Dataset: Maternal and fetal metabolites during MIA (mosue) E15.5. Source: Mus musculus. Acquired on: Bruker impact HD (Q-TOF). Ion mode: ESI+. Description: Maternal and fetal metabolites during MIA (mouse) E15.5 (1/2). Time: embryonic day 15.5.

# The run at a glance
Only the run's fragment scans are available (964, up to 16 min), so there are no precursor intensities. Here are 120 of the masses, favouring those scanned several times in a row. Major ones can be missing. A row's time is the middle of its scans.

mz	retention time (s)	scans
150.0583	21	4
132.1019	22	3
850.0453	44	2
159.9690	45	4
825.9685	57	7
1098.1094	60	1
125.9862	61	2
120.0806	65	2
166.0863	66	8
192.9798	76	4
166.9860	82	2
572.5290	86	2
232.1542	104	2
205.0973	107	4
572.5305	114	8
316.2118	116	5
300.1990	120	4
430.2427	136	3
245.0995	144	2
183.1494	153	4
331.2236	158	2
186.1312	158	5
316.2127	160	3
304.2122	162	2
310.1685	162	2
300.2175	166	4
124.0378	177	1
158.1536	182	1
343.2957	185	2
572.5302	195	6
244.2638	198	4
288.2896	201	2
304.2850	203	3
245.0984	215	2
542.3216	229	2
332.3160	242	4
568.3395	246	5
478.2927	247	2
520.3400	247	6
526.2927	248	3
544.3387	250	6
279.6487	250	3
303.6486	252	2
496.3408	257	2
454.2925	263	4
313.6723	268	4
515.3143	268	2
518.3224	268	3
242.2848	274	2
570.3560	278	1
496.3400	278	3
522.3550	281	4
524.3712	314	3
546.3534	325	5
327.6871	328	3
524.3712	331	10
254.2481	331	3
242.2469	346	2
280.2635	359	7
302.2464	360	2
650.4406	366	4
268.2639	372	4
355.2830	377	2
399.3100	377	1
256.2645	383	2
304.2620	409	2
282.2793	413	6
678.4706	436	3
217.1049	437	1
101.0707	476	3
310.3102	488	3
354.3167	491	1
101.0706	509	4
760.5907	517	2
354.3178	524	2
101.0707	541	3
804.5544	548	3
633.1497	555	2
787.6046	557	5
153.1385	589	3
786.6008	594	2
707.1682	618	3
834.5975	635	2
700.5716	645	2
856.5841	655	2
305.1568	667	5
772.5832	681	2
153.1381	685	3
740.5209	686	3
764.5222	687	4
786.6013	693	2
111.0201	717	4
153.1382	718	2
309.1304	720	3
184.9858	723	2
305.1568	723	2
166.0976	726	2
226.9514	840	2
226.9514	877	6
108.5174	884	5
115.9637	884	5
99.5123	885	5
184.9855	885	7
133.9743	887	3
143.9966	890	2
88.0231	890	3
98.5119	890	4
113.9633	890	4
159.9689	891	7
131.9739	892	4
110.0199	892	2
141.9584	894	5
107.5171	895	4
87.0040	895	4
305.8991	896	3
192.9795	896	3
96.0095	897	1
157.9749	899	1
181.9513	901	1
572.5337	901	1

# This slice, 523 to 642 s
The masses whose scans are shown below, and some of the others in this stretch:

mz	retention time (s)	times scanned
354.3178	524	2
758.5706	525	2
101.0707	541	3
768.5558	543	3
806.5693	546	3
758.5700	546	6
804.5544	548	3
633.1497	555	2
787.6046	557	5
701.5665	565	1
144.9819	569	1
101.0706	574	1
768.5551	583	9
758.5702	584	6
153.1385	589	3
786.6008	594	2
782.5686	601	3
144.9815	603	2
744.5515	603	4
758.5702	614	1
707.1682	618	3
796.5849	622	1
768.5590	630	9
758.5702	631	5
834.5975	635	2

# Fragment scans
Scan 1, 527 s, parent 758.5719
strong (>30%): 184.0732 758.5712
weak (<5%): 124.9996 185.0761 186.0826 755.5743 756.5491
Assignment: phosphatidylcholine; PC 34:2; C42H80NO8P; [M+H]+.
Assigned peaks: 184.0732 = C5H15NO4P+; 758.5712 = C42H81NO8P+ precursor

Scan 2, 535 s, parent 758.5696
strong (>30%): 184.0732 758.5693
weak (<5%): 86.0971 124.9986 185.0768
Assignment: [M+H]+ of PC 34:2, C42H80NO8P.
Assigned peaks: 184.0732 = C5H15NO4P+; 758.5693 = C42H81NO8P+ precursor

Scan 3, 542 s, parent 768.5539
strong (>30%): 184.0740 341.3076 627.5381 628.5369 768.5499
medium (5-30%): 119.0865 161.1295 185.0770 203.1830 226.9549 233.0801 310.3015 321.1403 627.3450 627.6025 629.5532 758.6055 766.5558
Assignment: The ion is C43H79NO8P+. Likely class: Glycerophospholipids.
Assigned peaks: 233.0801 = C13H13O4+; 341.3076 = C24H39N+•; 628.5369 = C37H75NO4P+; 768.5499 = C43H79NO8P+ precursor

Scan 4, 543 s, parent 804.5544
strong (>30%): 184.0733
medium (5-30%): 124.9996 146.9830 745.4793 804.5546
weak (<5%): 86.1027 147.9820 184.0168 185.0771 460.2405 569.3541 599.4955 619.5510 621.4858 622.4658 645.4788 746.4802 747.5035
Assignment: [M+H]+ of PC 38:7, C46H78NO8P.
Assigned peaks: 124.9996 = C2H6O4P+; 146.9830 = C4H4O4P+; 184.0733 = C5H15NO4P+; 745.4793 = C43H70O8P+ loss of C3H9N; 804.5546 = C46H79NO8P+ precursor

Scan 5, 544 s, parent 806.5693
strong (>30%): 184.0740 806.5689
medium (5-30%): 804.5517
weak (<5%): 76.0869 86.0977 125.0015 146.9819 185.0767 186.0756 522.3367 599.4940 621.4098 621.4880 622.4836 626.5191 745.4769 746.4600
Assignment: Likely formula C46H80NO8P ([M+H]+, ion C46H81NO8P+). Likely class: Glycerophospholipids.

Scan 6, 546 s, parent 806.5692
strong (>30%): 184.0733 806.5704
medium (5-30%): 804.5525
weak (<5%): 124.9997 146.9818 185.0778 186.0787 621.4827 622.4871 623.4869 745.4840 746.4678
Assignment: Likely formula C46H80NO8P ([M+H]+, ion C46H81NO8P+). Likely class: Glycerophospholipids.
Assigned peaks: 184.0733 = C5H15NO4P+; 806.5704 = C46H81NO8P+ precursor

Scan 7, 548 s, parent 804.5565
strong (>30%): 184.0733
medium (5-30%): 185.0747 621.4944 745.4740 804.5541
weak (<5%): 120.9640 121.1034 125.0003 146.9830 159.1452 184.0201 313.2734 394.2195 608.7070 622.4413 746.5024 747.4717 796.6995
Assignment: [M+H]+ of PC 38:7, C46H78NO8P.
Assigned peaks: 184.0733 = C5H15NO4P+; 745.4740 = C43H70O8P+ loss of C3H9N; 804.5541 = C46H79NO8P+ precursor

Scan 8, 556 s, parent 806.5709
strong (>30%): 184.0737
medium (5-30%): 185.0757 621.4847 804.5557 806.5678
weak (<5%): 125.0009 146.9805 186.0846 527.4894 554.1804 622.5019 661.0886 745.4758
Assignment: Likely formula C46H80NO8P ([M+H]+, ion C46H81NO8P+). Likely class: Glycerophospholipids.

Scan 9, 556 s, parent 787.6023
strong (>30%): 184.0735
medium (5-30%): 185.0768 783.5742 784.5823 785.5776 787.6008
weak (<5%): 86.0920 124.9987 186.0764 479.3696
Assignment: The ion is C44H85NO8P+. Likely class: Glycerophospholipids. What was isolated is the M+1 isotope of that ion.

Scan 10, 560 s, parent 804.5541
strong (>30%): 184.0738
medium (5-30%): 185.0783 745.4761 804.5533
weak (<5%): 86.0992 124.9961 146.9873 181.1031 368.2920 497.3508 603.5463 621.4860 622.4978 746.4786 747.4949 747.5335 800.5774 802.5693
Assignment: [M+H]+ of PC 38:7, C46H78NO8P.
Assigned peaks: 745.4761 = C43H70O8P+ loss of C3H9N; 804.5533 = C46H79NO8P+ precursor

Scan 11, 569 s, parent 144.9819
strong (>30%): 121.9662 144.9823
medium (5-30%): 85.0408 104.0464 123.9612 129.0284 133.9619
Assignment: Likely inorganic or metal-containing ion.

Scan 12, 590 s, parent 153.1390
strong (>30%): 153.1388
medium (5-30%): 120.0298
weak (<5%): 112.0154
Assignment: Tentative composition C9H17N2+. This scan alone may not settle the call.

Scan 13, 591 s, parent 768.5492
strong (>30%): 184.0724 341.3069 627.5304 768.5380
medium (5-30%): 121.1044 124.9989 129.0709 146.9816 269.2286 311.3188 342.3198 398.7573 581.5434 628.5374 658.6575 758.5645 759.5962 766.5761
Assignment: Tentative composition C43H79NO8P+. Likely class: Glycerophospholipids.
Assigned peaks: 124.9989 = C2H6O4P+; 184.0724 = C5H15NO4P+; 341.3069 = C24H39N+•; 627.5304 = C41H71O4+; 628.5374 = C37H75NO4P+

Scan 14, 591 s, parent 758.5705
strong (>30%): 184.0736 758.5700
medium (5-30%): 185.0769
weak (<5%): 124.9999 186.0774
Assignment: Tentatively the lipid PC 34:2 (C42H80NO8P, [M+H]+).
Assigned peaks: 184.0736 = C5H15NO4P+; 758.5700 = C42H81NO8P+ precursor

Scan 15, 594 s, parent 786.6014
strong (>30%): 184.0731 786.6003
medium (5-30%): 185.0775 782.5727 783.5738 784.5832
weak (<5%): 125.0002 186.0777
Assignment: Lipid: PC 36:2 (C44H84NO8P, [M+H]+).
Assigned peaks: 184.0731 = C5H15NO4P+; 786.6003 = C44H85NO8P+ precursor

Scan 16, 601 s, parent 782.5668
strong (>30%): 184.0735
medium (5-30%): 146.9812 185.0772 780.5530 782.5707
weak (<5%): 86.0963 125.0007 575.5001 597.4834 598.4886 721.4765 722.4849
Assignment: Tentative composition C44H81NO8P+. Likely class: Glycerophospholipids.
Assigned peaks: 184.0735 = C5H15NO4P+; 782.5707 = C44H81NO8P+ precursor

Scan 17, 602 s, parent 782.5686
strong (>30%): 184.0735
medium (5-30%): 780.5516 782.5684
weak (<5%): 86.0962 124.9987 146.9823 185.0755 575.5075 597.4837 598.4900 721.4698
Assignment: Tentative composition C44H81NO8P+. Likely class: Glycerophospholipids.
Assigned peaks: 184.0735 = C5H15NO4P+; 782.5684 = C44H81NO8P+ precursor

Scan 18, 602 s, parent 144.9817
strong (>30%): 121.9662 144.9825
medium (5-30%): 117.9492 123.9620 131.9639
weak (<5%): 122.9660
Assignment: Likely inorganic or metal-containing ion.

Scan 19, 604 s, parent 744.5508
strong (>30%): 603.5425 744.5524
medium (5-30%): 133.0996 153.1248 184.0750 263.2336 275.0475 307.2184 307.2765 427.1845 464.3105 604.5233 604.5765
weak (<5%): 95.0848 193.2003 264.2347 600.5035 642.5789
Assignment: Tentative composition C41H79NO8P+.
Assigned peaks: 95.0848 = C7H11+; 133.0996 = C10H13+; 184.0750 = C12H10NO+; 464.3105 = C23H47NO6P+; 603.5425 = C36H76O4P+; 744.5524 = C41H79NO8P+ precursor

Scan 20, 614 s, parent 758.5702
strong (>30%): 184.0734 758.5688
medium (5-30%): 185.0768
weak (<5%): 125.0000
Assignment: Tentatively the lipid PC 34:2 (C42H80NO8P, [M+H]+).
Assigned peaks: 184.0734 = C5H15NO4P+; 758.5688 = C42H81NO8P+ precursor

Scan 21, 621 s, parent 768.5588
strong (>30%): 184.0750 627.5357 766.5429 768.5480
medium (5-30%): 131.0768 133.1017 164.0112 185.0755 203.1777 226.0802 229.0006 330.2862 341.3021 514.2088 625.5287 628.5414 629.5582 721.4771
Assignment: Tentative composition C43H79NO8P+. Likely class: Glycerophospholipids. This scan alone may not settle the call.
Assigned peaks: 133.1017 = C10H13+; 184.0750 = C12H10NO+; 203.1777 = C15H23+; 341.3021 = C21H41O3+; 625.5287 = C38H74O4P+; 627.5357 = C41H71O4+

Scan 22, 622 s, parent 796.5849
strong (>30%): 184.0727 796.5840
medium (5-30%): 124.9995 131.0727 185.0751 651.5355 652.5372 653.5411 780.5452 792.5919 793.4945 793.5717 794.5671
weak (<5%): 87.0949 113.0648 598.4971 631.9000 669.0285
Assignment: The ion is C45H83NO8P+. Likely class: Glycerophospholipids.
Assigned peaks: 124.9995 = C2H6O4P+; 184.0727 = C5H15NO4P+; 651.5355 = C43H71O4+; 780.5452 = C44H79NO8P+ loss of CH4; 796.5840 = C45H83NO8P+ precursor

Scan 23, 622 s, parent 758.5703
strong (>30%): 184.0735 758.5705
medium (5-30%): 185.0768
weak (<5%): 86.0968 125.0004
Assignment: Tentatively the lipid PC 34:2 (C42H80NO8P, [M+H]+).
Assigned peaks: 184.0735 = C5H15NO4P+; 758.5705 = C42H81NO8P+ precursor

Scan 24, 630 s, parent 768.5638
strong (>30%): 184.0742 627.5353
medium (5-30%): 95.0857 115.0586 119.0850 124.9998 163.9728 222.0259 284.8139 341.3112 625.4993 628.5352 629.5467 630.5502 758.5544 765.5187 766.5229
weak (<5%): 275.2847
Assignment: Likely formula C42H75N2O7P ([M+NH4]+, ion C42H79N3O7P+).
Assigned peaks: 95.0857 = C7H11+; 119.0850 = C9H11+; 124.9998 = C2H6O4P+; 163.9728 = C3H3NO5P+; 222.0259 = C5H9N3O5P+

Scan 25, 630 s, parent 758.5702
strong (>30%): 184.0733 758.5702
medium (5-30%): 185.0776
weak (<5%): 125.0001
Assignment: Tentatively the lipid PC 34:2 (C42H80NO8P, [M+H]+).
Assigned peaks: 184.0733 = C5H15NO4P+; 758.5702 = C42H81NO8P+ precursor

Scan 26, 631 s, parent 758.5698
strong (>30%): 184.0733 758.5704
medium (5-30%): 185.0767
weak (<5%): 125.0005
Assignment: Tentatively the lipid PC 34:2 (C42H80NO8P, [M+H]+).
Assigned peaks: 184.0733 = C5H15NO4P+; 758.5704 = C42H81NO8P+ precursor

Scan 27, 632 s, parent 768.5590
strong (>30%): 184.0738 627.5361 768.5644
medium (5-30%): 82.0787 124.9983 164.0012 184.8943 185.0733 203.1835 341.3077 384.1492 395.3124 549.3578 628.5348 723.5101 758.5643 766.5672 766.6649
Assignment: Tentative composition C42H79N3O7P+. This scan alone may not settle the call.

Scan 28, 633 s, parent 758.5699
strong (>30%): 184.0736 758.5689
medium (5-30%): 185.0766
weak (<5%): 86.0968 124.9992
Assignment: Tentatively the lipid PC 34:2 (C42H80NO8P, [M+H]+).
Assigned peaks: 184.0736 = C5H15NO4P+; 758.5689 = C42H81NO8P+ precursor

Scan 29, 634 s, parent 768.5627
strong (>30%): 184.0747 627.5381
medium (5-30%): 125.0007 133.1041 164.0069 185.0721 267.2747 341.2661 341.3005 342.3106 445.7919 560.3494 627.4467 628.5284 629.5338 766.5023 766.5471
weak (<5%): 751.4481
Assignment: Tentative composition C42H79N3O7P+. This scan alone may not settle the call.
Assigned peaks: 184.0747 = C12H10NO+; 341.2661 = C20H37O4+; 342.3106 = C19H40N3O2+

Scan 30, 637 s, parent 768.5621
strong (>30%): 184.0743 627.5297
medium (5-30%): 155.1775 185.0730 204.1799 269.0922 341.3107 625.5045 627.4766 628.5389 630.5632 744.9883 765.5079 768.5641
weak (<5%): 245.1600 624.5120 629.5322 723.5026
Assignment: Tentatively the lipid SM 37:6;O3 (C42H75N2O7P, [M+NH4]+). This scan alone may not settle the call.
Assigned peaks: 723.5026 = C40H72N2O7P+ loss of C2H7N; 768.5641 = C42H79N3O7P+ precursor

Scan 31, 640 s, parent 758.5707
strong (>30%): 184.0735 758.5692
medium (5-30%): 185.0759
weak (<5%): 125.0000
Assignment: Tentatively the lipid PC 34:2 (C42H80NO8P, [M+H]+).
Assigned peaks: 184.0735 = C5H15NO4P+; 758.5692 = C42H81NO8P+ precursor

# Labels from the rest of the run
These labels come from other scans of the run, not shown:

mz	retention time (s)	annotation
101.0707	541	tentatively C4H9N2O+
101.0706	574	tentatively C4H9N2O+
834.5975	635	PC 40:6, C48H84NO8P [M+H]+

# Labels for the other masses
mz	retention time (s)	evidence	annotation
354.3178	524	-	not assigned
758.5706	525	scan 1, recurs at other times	PC 34:2, C42H80NO8P [M+H]+ (perhaps background, or a peak's tail)
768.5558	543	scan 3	C43H79NO8P+
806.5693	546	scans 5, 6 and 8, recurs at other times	probably C46H80NO8P [M+H]+ (perhaps background, or a peak's tail)
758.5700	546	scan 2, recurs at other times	PC 34:2, C42H80NO8P [M+H]+ (perhaps background, or a peak's tail)
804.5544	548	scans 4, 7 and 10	PC 38:7, C46H78NO8P [M+H]+
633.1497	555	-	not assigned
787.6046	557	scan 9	perhaps an isotope peak of C44H85NO8P+
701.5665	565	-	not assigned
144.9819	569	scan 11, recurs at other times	probably an inorganic or metal-containing ion (perhaps background, or a peak's tail)
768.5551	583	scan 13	tentatively C43H79NO8P+
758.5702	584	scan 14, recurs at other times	tentatively PC 34:2, C42H80NO8P [M+H]+ (perhaps background, or a peak's tail)
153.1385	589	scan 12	tentatively C9H17N2+
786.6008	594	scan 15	PC 36:2, C44H84NO8P [M+H]+
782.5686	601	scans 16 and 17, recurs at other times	tentatively C44H81NO8P+ (perhaps background, or a peak's tail)
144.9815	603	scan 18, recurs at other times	probably an inorganic or metal-containing ion (perhaps background, or a peak's tail)
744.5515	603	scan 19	tentatively C41H79NO8P+
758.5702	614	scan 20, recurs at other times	tentatively PC 34:2, C42H80NO8P [M+H]+ (perhaps background, or a peak's tail)
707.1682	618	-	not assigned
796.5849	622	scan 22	C45H83NO8P+
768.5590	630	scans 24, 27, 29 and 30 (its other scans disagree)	tentatively SM 37:6;O3, C42H75N2O7P [M+NH4]+
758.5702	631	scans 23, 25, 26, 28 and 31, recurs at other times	tentatively PC 34:2, C42H80NO8P [M+H]+ (perhaps background, or a peak's tail)